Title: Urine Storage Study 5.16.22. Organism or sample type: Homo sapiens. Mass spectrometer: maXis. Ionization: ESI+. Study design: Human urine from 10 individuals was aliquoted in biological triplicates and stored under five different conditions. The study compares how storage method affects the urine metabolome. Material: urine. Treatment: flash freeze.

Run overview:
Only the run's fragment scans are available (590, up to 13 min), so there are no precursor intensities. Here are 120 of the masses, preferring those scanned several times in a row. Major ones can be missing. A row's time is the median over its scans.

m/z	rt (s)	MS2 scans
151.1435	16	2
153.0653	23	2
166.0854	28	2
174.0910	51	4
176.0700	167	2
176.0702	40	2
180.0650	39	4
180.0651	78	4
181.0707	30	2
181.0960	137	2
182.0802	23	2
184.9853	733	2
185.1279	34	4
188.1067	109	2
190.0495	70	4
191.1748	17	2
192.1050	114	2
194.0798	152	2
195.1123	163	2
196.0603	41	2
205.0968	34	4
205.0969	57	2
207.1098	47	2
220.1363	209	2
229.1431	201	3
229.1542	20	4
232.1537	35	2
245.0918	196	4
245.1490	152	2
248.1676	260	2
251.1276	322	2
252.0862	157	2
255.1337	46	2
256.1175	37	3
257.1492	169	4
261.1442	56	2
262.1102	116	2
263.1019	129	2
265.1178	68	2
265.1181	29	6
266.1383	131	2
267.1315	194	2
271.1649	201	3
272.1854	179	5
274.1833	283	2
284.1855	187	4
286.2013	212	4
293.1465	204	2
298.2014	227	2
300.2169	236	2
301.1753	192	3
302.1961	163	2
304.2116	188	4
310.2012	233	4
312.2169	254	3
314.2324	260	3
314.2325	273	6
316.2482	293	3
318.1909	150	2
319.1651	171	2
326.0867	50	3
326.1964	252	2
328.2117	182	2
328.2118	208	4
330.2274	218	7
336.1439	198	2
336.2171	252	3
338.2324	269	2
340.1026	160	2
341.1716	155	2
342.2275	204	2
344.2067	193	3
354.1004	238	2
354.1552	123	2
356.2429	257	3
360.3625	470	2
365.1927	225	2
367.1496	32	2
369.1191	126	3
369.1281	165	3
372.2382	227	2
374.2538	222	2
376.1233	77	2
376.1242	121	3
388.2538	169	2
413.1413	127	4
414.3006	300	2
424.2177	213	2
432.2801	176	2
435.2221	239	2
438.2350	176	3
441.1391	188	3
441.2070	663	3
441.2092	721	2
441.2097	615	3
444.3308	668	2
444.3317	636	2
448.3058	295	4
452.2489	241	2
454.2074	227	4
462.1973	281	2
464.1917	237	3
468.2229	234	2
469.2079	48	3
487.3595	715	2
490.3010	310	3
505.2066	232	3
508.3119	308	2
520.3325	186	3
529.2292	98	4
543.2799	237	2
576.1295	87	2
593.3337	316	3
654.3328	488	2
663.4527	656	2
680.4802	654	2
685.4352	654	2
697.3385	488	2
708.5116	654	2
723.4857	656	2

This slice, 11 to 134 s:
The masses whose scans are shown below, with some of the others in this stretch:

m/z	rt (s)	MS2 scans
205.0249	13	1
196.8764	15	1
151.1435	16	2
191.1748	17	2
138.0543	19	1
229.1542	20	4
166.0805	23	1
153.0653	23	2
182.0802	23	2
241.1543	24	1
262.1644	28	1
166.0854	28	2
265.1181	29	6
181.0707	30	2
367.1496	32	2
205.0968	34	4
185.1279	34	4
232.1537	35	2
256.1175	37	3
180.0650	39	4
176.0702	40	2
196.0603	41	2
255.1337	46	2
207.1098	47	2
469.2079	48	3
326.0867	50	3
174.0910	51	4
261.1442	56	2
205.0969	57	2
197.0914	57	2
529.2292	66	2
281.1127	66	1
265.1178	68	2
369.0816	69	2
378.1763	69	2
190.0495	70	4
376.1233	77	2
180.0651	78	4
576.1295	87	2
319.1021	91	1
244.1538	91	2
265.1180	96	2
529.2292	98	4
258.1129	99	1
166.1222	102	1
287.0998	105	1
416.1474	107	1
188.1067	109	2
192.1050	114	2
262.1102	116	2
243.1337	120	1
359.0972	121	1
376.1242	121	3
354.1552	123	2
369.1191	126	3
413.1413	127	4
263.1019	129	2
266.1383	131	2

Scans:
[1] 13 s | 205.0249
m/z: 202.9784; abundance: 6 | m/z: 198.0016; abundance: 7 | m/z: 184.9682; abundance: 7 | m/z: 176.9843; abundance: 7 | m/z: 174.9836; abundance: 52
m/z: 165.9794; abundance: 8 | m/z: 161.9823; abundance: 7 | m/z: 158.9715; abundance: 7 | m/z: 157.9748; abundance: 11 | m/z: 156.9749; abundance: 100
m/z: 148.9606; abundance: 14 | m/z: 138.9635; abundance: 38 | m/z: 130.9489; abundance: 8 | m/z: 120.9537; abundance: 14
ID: Likely inorganic or metal-containing ion. Confidence 0.65.

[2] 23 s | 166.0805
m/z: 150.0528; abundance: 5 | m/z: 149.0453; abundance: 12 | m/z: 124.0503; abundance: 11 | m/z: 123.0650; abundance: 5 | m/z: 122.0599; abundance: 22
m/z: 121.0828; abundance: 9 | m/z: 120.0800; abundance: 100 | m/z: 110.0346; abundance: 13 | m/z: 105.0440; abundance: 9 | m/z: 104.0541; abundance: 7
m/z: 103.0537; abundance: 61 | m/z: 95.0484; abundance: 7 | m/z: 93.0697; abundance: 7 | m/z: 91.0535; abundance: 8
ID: By mass alone: 93.0697 C7H9+, 91.0535 C7H7+.

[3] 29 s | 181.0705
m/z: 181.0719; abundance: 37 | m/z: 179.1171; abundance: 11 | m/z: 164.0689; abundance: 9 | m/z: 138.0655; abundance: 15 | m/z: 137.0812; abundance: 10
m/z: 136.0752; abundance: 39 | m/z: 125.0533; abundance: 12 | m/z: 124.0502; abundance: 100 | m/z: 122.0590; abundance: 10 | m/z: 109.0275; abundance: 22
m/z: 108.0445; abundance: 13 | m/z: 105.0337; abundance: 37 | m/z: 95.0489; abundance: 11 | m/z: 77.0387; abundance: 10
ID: Likely formula C7H8N4O2 ([M+H]+, ion C7H9N4O2+). Confidence 0.94.
Ranked candidates for C7H8N4O2 [M+H]+: Theophylline, Cn1c(=O)c2[nH]cnc2n(C)c1=O, p=11%; Paraxanthine, Cn1c(O)nc2ncn(C)c2c1=O, p=7%; something else, p=82%
Peak formulas, by exact mass: 181.0719 C7H9N4O2+ (precursor); 138.0655 C6H8N3O+ loss of HNCO; 124.0502 C5H6N3O+ loss of C2H3NO; 108.0445 C6H6NO+ loss of CH3N3O

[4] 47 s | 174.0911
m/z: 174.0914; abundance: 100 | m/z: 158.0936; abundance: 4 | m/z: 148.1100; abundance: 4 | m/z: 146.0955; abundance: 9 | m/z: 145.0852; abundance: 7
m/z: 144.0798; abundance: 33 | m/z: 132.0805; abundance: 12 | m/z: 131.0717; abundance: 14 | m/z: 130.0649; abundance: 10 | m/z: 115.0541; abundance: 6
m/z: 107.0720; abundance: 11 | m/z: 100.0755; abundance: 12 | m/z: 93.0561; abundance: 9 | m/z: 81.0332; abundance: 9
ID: Composition C11H12NO+; not identified further. Confidence 0.99.
Ranked candidates: C[n+]1cccc(Cc2ccco2)c1 as [M]+ (in silico), p=6%; 5-(furan-2-ylmethyl)-2-methylpyridine, Cc1ccc(Cc2ccco2)cn1 as [M+H]+, p=4%; something else, p=90%
Peak formulas, by exact mass: 174.0914 C11H12NO+ (precursor); 146.0955 C10H12N+ loss of CO; 144.0798 C10H10N+ loss of CH2O; 132.0805 C9H10N+ loss of C2H2O; 131.0717 C9H9N+•; 130.0649 C9H8N+ loss of C2H4O; 115.0541 C9H7+ loss of C2H5NO; 107.0720 C7H9N+•; 93.0561 C6H7N+•; 81.0332 C5H5O+ loss of C6H7N

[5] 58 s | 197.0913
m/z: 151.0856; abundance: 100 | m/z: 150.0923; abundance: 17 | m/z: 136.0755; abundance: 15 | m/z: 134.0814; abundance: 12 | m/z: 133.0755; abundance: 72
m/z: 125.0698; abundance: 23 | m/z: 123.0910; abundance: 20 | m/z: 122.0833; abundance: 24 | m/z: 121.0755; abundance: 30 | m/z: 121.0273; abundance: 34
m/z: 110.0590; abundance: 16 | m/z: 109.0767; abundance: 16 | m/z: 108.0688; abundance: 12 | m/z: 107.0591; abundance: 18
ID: Tentative composition C9H13N2O3+. Confidence 0.70.
Peak formulas, by exact mass: 151.0856 C8H11N2O+ loss of CH2O2; 136.0755 C8H10NO+ loss of CH3NO2; 133.0755 C8H9N2+ loss of CH2O2 + H2O; 125.0698 C6H9N2O+ loss of C3H4O2; 123.0910 C7H11N2+ loss of C2H2O3; 122.0833 C7H10N2+•; 121.0755 C7H9N2+ loss of C2H4O3; 121.0273 C7H5O2+ loss of C2H8N2O; 110.0590 C6H8NO+ loss of C3H5NO2; 108.0688 C6H8N2+•; 107.0591 C6H7N2+ loss of C3H6O3

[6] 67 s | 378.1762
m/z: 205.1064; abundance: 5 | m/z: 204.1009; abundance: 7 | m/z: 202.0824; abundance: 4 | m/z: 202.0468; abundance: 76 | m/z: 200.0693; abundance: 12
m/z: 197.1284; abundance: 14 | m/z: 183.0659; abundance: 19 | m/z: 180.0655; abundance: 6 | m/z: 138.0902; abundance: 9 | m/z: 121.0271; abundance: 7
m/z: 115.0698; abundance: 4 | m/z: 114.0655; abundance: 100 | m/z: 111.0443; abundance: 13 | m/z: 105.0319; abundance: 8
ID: By mass alone: 114.0655 C4H8N3O+, 111.0443 C6H7O2+. Candidate ion formulas, none certain: C17H24N5O5+, score 0.10.

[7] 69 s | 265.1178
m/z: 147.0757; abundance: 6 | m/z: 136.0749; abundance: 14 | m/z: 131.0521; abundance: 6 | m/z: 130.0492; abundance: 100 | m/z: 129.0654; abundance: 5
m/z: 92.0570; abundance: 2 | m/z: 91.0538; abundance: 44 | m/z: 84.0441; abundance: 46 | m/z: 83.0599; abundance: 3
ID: Neutral formula C13H16N2O4 ([M+H]+); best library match Phenylacetylglutamine, SMILES NC(=O)CCC(NC(=O)Cc1ccccc1)C(=O)O. Belongs to Carboxylic acids and derivatives.
Peak formulas, by exact mass: 147.0757 C5H11N2O3+; 136.0749 C8H10NO+; 130.0492 C5H8NO3+; 129.0654 C5H9N2O2+; 91.0538 C7H7+ benzyl/tropylium; 84.0441 C4H6NO+; 83.0599 C4H7N2+

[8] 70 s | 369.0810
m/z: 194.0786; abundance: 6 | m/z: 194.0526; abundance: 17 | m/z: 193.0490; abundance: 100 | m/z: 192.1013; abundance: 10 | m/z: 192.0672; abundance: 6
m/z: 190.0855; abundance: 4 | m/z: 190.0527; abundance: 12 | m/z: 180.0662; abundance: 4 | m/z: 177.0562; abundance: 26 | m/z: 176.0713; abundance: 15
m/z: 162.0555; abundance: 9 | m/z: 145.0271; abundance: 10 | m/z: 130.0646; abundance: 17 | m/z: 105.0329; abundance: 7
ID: Neutral losses: C6H8O6 to 193.0490. By mass alone: 130.0646 C9H8N+. Often a marker: 130.0646 (indole methylene); isomers are possible. Candidate ion formulas, none certain: C13H19N2NaO7P+, score 0.10.

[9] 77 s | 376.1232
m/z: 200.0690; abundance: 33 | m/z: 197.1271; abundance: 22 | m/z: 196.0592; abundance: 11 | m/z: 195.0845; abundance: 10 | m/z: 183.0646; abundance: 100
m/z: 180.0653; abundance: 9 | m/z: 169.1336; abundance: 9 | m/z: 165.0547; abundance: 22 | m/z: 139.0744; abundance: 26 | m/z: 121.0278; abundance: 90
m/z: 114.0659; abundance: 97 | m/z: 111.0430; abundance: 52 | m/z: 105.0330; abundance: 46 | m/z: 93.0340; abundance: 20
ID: Tentative composition C15H22NO10+. Confidence 0.81.
Peak formulas, by exact mass: 200.0690 C12H10NO2+; 196.0592 C9H10NO4+; 183.0646 C9H11O4+; 180.0653 C9H10NO3+; 165.0547 C9H9O3+; 139.0744 C8H11O2+; 121.0278 C7H5O2+; 111.0430 C6H7O2+; 105.0330 C7H5O+; 93.0340 C6H5O+

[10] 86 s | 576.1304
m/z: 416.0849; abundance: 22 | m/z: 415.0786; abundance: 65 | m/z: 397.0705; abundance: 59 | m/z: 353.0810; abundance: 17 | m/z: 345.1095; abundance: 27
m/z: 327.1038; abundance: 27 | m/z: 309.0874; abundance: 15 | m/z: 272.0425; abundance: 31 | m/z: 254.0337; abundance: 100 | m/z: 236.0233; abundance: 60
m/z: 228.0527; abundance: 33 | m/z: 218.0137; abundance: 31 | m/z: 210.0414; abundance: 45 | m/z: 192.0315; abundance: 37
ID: Candidate ion formulas, none certain: C22H30N3O11S2+, score 0.32.

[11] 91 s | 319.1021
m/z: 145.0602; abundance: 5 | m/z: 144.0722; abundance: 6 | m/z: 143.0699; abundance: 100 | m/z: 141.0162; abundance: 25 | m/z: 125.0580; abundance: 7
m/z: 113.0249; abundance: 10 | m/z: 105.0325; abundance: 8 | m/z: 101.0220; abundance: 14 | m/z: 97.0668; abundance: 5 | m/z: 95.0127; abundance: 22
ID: Neutral losses: C6H8O6 to 143.0699. By mass alone: 143.0699 C7H11O3+, 95.0127 C5H3O2+. Candidate ion formulas, none certain: C14H15N4O5+, score 0.09.

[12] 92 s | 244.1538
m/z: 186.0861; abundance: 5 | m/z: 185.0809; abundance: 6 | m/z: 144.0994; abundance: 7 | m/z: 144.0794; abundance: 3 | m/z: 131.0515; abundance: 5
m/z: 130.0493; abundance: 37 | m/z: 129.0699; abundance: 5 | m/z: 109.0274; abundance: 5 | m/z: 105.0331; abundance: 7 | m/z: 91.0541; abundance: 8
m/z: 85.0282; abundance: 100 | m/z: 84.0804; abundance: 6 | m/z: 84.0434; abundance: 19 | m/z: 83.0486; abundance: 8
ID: Composition C12H22NO4+; not identified further. Confidence 0.99. Class: Fatty Acyls.
Peak formulas, by exact mass: 185.0809 C9H13O4+ loss of C3H9N; 130.0493 C5H8NO3+; 129.0699 C10H9+; 109.0274 C6H5O2+; 105.0331 C7H5O+; 91.0541 C7H7+; 85.0282 C4H5O2+; 84.0804 C5H10N+; 84.0434 C4H6NO+; 83.0486 C5H7O+

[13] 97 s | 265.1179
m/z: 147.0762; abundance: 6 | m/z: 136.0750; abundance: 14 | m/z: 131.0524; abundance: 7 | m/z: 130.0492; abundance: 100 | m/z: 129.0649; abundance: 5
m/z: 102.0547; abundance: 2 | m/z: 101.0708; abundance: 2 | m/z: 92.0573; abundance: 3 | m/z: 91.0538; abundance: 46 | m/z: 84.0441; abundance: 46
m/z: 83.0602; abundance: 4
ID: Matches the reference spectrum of Phenylacetylglutamine. Formula C13H16N2O4, ion [M+H]+, structure NC(=O)CCC(NC(=O)Cc1ccccc1)C(=O)O. (Organic acids and derivatives / Carboxylic acids and derivatives).
Peak formulas, by exact mass: 147.0762 C5H11N2O3+; 136.0750 C8H10NO+; 130.0492 C5H8NO3+; 129.0649 C5H9N2O2+; 102.0547 C4H8NO2+; 101.0708 C4H9N2O+; 91.0538 C7H7+ benzyl/tropylium; 84.0441 C4H6NO+; 83.0602 C4H7N2+

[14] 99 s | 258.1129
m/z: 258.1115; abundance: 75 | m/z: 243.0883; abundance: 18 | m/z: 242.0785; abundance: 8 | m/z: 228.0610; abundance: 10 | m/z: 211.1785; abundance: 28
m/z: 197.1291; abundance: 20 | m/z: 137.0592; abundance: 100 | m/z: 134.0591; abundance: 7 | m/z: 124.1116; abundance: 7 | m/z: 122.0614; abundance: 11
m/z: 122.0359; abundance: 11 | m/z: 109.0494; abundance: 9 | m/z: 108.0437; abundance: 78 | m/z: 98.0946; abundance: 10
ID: Candidate ion formulas, none certain: C15H16NO3+, score 0.73. Top candidate: [M+H]+ of C15H15NO3. Assuming C15H16NO3+: assigned product ions: 137.0592 C8H9O2+, 134.0591 C8H8NO+, 108.0437 C6H6NO+.

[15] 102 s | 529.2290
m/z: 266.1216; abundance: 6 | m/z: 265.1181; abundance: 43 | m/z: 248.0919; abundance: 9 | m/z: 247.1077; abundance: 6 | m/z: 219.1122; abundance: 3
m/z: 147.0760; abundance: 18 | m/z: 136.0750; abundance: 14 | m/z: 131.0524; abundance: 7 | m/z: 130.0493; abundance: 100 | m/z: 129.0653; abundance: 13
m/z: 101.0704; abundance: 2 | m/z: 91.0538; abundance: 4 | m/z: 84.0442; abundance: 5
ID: Comes out with scan 13, and together they fit one molecule, C13H16N2O4, as [M+H]+ there and [2M+H]+ here. The ion is then C26H33N4O8+.
Peak formulas, by exact mass: 265.1181 C13H17N2O4+; 248.0919 C13H14NO4+; 247.1077 C13H15N2O3+; 147.0760 C5H11N2O3+; 136.0750 C8H10NO+; 130.0493 C5H8NO3+; 129.0653 C5H9N2O2+; 91.0538 C7H7+; 84.0442 C4H6NO+

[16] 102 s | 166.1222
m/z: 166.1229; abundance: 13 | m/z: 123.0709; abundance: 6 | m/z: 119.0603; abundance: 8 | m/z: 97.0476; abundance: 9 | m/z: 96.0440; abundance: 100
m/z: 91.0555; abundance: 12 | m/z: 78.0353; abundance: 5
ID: By mass alone: 96.0440 C5H6NO+. Candidate ion formulas, none certain: C10H16NO+, score 0.19.

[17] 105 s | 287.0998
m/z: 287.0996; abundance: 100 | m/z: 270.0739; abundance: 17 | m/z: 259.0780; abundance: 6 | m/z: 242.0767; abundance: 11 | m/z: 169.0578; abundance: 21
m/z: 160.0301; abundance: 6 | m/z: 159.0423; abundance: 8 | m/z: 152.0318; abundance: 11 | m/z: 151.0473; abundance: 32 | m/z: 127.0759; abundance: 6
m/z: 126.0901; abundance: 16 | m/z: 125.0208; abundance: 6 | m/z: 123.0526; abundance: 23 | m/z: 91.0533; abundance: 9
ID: Phenylacetylglutamine, NC(=O)CCC(NC(=O)Cc1ccccc1)C(=O)O; C13H16N2O4, [M+Na]+. No standard was run. Confidence 0.91. Class: Carboxylic acids and derivatives.
Ranked candidates for C13H16N2O4 [M+Na]+: Phenylacetylglutamine, NC(=O)CCC(NC(=O)Cc1ccccc1)C(=O)O, p=91%; something else, p=9%
Peak formulas, by exact mass: 287.0996 C13H16N2NaO4+ (precursor); 270.0739 C13H13NNaO4+ loss of NH3; 242.0767 C12H13NNaO3+ loss of CH3NO; 169.0578 C5H10N2NaO3+; 152.0318 C5H7NNaO3+; 151.0473 C5H8N2NaO2+; 126.0901 C7H12NO+; 125.0208 C4H6NaO3+; 123.0526 C4H8N2NaO+; 91.0533 C7H7+ benzyl/tropylium

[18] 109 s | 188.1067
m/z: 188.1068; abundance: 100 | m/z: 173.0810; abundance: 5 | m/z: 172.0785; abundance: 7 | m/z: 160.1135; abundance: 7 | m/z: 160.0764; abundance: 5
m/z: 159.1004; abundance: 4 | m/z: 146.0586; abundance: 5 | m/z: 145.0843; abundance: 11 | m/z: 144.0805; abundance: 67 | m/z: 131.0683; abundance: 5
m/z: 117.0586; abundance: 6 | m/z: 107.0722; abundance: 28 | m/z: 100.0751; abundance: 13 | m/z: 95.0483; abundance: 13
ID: Composition C12H14NO+; not identified further. A better scan would help confirm this. Confidence 0.93.
Peak formulas, by exact mass: 188.1068 C12H14NO+ (precursor); 146.0586 C9H8NO+ loss of C3H6; 144.0805 C10H10N+ loss of C2H4O; 107.0722 C7H9N+•; 100.0751 C5H10NO+ loss of C7H4; 95.0483 C6H7O+ loss of C6H7N

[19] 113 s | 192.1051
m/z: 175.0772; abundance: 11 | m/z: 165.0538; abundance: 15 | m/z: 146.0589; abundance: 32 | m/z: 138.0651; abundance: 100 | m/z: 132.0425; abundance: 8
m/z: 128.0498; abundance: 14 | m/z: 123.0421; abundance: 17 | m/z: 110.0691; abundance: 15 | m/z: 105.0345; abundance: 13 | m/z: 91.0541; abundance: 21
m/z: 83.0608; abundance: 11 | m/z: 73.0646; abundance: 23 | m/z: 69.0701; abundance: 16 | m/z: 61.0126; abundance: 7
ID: Tentative composition C8H18NO2S+. The call may need more than this one scan. Some main peaks are unassigned, so the spectrum may be mixed.

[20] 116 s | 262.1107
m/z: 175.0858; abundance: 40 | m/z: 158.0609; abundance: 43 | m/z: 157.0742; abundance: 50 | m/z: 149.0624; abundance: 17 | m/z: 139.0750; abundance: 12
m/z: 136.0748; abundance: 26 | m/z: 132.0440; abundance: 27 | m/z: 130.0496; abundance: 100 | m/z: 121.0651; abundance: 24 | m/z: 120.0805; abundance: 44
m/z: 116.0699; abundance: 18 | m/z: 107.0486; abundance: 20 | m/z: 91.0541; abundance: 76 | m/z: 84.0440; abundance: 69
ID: By mass alone: 130.0496 C5H8NO3+, 120.0805 C8H10N+, 116.0699 C5H10NO2+, 91.0541 C7H7+, 84.0440 C4H6NO+. Often a marker: 120.0805 (phenylalanine immonium), 91.0541 (benzyl or tropylium), 84.0440 (glutamate or glutamine fragment); isomers are possible. Candidate ion formulas, none certain: C11H20NO4S+, score 0.18.

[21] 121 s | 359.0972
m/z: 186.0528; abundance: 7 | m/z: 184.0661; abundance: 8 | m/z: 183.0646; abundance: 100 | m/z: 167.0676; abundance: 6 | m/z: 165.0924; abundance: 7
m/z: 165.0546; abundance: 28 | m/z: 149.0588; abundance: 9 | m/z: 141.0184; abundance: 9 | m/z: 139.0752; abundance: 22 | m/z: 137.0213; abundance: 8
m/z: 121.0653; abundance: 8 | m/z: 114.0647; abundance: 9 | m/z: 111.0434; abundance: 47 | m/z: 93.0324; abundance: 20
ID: Likely formula C15H18O10 ([M+H]+, ion C15H19O10+). Confidence 0.99. Class: Tannins.
Peak formulas, by exact mass: 183.0646 C9H11O4+; 165.0546 C9H9O3+; 149.0588 C9H9O2+; 141.0184 C6H5O4+; 139.0752 C8H11O2+; 121.0653 C8H9O+; 111.0434 C6H7O2+; 93.0324 C6H5O+

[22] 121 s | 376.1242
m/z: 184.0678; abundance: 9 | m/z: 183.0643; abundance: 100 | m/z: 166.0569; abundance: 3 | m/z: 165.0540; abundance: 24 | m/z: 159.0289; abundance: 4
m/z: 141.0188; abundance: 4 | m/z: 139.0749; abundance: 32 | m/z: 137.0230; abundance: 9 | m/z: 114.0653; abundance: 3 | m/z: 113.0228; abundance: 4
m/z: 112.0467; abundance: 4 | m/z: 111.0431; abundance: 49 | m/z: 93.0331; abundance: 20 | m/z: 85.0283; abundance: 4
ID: Appears at about the same time as scan 21, and together they fit one molecule, C15H18O10, as [M+H]+ there and [M+NH4]+ here. The ion is then C15H22NO10+.
Peak formulas, by exact mass: 183.0643 C9H11O4+; 165.0540 C9H9O3+; 159.0289 C6H7O5+; 139.0749 C8H11O2+; 137.0230 C7H5O3+; 111.0431 C6H7O2+; 93.0331 C6H5O+; 85.0283 C4H5O2+

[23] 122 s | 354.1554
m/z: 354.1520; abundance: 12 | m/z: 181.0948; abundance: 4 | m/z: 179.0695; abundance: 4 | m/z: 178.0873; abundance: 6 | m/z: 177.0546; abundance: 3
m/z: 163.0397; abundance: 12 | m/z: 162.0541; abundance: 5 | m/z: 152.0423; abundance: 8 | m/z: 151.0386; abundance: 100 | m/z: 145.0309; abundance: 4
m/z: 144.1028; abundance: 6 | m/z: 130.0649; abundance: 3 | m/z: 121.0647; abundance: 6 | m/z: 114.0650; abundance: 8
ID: Tentative composition C17H24NO7+. A better scan would help confirm this. Confidence 0.85.
Peak formulas, by exact mass: 354.1520 C17H24NO7+ (precursor); 162.0541 C9H8NO2+; 151.0386 C8H7O3+; 121.0647 C8H9O+

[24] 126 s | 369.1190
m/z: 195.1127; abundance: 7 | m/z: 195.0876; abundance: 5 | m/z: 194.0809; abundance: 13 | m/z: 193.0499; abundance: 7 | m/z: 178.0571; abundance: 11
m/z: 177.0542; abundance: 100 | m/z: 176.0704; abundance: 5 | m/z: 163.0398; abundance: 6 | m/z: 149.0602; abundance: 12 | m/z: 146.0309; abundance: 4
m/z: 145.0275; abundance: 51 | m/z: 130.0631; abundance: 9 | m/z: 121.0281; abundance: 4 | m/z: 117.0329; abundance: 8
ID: [M+H]+ of C17H20O9; best candidate, uncertain: 3-O-Feruloylquinic acid, COc1cc(C=CC(=O)OC2CC(O)(C(=O)O)CC(O)C2O)ccc1O. A better scan would help confirm this. Confidence 0.56.
Ranked candidates for C17H20O9 [M+H]+: 3-O-Feruloylquinic acid, COc1cc(C=CC(=O)OC2CC(O)(C(=O)O)CC(O)C2O)ccc1O, p=56%; COc1ccc(C=CC(=O)OC2CC(O)(C(=O)O)CC(O)C2O)cc1O, p=6%; 4-Feruloylquinic acid, COc1cc(C=CC(=O)OC2C(O)CC(O)(C(=O)O)CC2O)ccc1O, p=3%; something else, p=35%
Peak formulas, by exact mass: 177.0542 C10H9O3+; 145.0275 C9H5O2+; 117.0329 C8H5O+

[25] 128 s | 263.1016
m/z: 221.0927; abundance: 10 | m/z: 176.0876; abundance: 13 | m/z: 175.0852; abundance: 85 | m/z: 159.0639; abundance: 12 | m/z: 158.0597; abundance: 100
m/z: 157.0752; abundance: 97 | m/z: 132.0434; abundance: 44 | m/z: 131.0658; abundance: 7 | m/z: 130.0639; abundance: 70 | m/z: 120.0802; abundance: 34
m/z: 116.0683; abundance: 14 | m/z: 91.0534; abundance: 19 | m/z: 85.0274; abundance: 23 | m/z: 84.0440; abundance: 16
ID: Likely formula C13H14N2O4 ([M+H]+, ion C13H15N2O4+). Confidence 0.95.
Peak formulas, by exact mass: 175.0852 C10H11N2O+ loss of C3H4O3; 158.0597 C10H8NO+; 157.0752 C10H9N2+; 132.0434 C8H6NO+; 130.0639 C9H8N+; 120.0802 C8H10N+; 91.0534 C7H7+; 85.0274 C4H5O2+; 84.0440 C4H6NO+

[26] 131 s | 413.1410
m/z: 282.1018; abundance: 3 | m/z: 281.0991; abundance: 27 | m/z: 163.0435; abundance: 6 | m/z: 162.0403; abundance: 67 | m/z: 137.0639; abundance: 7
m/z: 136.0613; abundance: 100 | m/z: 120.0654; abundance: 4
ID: Neutral formula C15H20N6O8 ([M+H]+); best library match N6-Threonylcarbamoyladenosine, SMILES CC(O)C(NC(=O)Nc1ncnc2c1ncn2C1OC(CO)C(O)C1O)C(=O)O. (Purine nucleosides).
Peak formulas, by exact mass: 281.0991 C10H13N6O4+; 162.0403 C6H4N5O+; 136.0613 C5H6N5+ protonated adenine; 120.0654 C4H10NO3+

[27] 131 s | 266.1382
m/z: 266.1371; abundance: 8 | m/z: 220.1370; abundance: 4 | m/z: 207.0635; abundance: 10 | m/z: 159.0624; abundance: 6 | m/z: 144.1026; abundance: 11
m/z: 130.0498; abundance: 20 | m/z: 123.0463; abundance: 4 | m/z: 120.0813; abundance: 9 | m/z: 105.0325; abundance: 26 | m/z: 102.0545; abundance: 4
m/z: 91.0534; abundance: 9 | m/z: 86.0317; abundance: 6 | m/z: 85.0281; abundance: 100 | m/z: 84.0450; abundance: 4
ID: Composition C14H20NO4+; not identified further. Confidence 1.00. Class: Benzene and substituted derivatives.
Peak formulas, by exact mass: 266.1371 C14H20NO4+ (precursor); 207.0635 C11H11O4+ loss of C3H9N; 130.0498 C5H8NO3+; 120.0813 C8H10N+; 105.0325 C7H5O+; 102.0545 C4H8NO2+; 91.0534 C7H7+; 85.0281 C4H5O2+; 84.0450 C4H6NO+

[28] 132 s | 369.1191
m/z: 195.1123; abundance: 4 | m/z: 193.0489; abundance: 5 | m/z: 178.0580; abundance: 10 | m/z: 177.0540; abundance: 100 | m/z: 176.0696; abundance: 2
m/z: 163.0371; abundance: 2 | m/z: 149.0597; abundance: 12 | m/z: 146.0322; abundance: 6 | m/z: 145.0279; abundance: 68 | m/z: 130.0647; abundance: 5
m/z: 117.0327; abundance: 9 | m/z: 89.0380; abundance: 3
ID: [M+H]+ of C17H20O9: 3-O-Feruloylquinic acid, COc1cc(C=CC(=O)OC2CC(O)(C(=O)O)CC(O)C2O)ccc1O, or an isomer much like it. Confidence 0.95. Class: Organooxygen compounds.
Ranked candidates for C17H20O9 [M+H]+: 3-O-Feruloylquinic acid, COc1cc(C=CC(=O)OC2CC(O)(C(=O)O)CC(O)C2O)ccc1O, p=34%; COc1ccc(C=CC(=O)OC2CC(O)(C(=O)O)CC(O)C2O)cc1O, p=8%; 4-Feruloylquinic acid, COc1cc(C=CC(=O)OC2C(O)CC(O)(C(=O)O)CC2O)ccc1O, p=4%; something else, p=54%
Peak formulas, by exact mass: 193.0489 C10H9O4+; 177.0540 C10H9O3+; 149.0597 C9H9O2+; 145.0279 C9H5O2+; 117.0327 C8H5O+

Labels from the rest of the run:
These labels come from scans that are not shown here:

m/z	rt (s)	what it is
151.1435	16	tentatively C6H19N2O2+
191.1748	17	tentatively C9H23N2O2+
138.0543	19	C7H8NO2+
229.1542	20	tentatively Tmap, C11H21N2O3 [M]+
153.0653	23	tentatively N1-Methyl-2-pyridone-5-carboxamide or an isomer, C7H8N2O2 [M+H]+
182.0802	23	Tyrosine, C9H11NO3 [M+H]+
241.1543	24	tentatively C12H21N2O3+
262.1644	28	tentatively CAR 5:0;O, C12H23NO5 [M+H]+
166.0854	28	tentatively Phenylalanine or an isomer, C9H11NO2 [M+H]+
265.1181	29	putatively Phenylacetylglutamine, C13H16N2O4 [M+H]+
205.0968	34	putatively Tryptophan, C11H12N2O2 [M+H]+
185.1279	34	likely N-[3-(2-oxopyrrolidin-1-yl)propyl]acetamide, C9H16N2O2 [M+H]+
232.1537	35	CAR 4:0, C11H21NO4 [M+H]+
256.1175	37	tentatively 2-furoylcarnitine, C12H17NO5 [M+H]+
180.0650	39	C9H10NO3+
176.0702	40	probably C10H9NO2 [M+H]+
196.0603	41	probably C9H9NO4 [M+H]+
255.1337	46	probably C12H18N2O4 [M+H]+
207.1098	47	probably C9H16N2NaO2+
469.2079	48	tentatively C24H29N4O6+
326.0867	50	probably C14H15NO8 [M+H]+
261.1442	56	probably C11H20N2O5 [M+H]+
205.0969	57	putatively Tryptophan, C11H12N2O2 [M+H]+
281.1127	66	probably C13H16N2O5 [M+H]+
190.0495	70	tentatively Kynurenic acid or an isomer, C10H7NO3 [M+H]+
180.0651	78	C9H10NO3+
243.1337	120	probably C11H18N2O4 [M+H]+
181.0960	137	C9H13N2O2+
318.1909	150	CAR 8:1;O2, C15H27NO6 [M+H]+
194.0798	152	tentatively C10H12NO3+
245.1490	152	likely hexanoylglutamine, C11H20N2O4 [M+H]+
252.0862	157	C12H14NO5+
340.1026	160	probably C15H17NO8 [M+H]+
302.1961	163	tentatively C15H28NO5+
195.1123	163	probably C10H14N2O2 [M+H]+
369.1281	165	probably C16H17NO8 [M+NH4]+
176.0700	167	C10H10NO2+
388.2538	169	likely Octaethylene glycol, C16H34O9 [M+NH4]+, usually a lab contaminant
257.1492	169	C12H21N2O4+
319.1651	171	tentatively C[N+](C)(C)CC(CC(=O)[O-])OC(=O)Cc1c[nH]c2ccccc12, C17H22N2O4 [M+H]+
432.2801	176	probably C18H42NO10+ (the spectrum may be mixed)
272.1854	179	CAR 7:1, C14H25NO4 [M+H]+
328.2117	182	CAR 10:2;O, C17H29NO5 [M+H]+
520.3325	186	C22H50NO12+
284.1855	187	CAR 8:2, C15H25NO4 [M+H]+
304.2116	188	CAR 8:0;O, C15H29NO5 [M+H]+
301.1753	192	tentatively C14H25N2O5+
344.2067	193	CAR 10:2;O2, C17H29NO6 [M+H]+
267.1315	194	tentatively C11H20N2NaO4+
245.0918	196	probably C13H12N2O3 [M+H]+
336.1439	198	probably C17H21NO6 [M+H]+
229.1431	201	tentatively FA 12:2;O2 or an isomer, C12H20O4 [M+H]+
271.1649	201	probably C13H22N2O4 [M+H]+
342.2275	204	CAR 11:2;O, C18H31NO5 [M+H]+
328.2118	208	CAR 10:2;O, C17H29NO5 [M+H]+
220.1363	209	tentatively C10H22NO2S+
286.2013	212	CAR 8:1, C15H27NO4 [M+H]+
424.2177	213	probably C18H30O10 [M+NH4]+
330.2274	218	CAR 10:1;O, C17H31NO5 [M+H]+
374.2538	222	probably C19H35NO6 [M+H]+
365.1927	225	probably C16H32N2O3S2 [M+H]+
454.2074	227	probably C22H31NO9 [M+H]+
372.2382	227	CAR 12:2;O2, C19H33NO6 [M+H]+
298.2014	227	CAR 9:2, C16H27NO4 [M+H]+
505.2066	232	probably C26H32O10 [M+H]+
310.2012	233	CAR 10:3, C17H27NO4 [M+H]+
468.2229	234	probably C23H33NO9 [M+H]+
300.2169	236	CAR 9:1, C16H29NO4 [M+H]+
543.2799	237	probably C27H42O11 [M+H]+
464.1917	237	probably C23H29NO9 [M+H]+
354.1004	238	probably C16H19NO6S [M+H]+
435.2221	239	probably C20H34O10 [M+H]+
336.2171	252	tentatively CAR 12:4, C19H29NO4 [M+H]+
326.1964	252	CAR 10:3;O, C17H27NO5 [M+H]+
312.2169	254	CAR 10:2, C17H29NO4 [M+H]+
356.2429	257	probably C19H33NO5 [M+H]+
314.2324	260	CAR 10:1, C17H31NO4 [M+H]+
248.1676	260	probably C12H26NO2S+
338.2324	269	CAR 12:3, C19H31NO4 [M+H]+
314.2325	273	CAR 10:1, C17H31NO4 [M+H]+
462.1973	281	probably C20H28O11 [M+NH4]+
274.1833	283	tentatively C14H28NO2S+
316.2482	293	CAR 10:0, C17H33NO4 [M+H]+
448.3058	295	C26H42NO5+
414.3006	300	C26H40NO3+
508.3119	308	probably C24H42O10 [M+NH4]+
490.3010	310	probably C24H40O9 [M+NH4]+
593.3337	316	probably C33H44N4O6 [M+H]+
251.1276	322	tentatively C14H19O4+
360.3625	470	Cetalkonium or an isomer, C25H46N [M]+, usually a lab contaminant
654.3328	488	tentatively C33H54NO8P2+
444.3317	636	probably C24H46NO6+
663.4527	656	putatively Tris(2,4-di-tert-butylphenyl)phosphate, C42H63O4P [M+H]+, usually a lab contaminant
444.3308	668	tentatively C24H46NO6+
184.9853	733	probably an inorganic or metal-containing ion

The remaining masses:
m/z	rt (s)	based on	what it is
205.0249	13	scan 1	probably an inorganic or metal-containing ion
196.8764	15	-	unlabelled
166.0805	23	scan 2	unlabelled
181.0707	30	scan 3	probably C7H8N4O2 [M+H]+
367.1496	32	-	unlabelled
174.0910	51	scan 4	C11H12NO+
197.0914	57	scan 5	tentatively C9H13N2O3+
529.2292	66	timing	probably [2M+H]+ of the molecule that gives 265.1178 (putatively Phenylacetylglutamine)
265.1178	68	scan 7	putatively Phenylacetylglutamine, C13H16N2O4 [M+H]+
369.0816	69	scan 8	unlabelled
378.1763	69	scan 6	unlabelled
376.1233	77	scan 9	tentatively C15H22NO10+
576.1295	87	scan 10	unlabelled
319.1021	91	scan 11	unlabelled
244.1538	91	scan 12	C12H22NO4+
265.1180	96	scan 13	putatively Phenylacetylglutamine, C13H16N2O4 [M+H]+
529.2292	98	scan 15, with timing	probably [2M+H]+ of the molecule that gives 265.1180 (putatively Phenylacetylglutamine)
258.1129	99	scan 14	unlabelled
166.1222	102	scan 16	unlabelled
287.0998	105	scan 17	Phenylacetylglutamine, C13H16N2O4 [M+Na]+
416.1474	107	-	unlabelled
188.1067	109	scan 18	probably C12H14NO+
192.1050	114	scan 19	tentatively C8H18NO2S+ (the spectrum may be mixed)
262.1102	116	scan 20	unlabelled
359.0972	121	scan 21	probably C15H18O10 [M+H]+
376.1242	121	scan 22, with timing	probably [M+NH4]+ of the molecule that gives 359.0972 (C15H18O10)
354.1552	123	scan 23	tentatively C17H24NO7+
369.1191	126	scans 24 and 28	3-O-Feruloylquinic acid or an isomer, C17H20O9 [M+H]+
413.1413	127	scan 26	putatively N6-Threonylcarbamoyladenosine, C15H20N6O8 [M+H]+
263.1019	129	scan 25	probably C13H14N2O4 [M+H]+
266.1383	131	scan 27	C14H20NO4+
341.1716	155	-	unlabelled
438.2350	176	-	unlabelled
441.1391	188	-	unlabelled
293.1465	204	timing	probably [M+Na]+ of the molecule that gives 271.1649 (C13H22N2O4)
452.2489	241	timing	probably [M+NH4]+ of the molecule that gives 435.2221 (C20H34O10)
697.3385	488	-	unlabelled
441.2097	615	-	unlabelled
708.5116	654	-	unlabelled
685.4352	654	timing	probably [M+Na]+ of the molecule that gives 663.4527 (putatively Tris(2,4-di-tert-butylphenyl)phosphate), usually a lab contaminant
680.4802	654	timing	probably [M+NH4]+ of the molecule that gives 663.4527 (putatively Tris(2,4-di-tert-butylphenyl)phosphate), usually a lab contaminant
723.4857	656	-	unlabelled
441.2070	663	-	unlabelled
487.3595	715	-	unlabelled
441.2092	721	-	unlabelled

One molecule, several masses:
- At 68 s, 2 masses probably come from one molecule, putatively Phenylacetylglutamine (C13H16N2O4): 265.1178 [M+H]+ and 529.2292 [2M+H]+.
- At 96 s, 2 masses probably come from one molecule, putatively Phenylacetylglutamine (C13H16N2O4): 265.1180 [M+H]+ and 529.2292 [2M+H]+.
- At 121 s, 2 masses probably come from one molecule, C15H18O10: 359.0972 [M+H]+ and 376.1242 [M+NH4]+.
- At 201 s, 2 masses probably come from one molecule, C13H22N2O4: 271.1649 [M+H]+ and 293.1465 [M+Na]+.
- At 239 s, 2 masses probably come from one molecule, C20H34O10: 435.2221 [M+H]+ and 452.2489 [M+NH4]+.
- At 656 s, 3 masses probably come from one molecule, putatively Tris(2,4-di-tert-butylphenyl)phosphate (C42H63O4P), usually a lab contaminant: 663.4527 [M+H]+, 685.4352 [M+Na]+ and 680.4802 [M+NH4]+.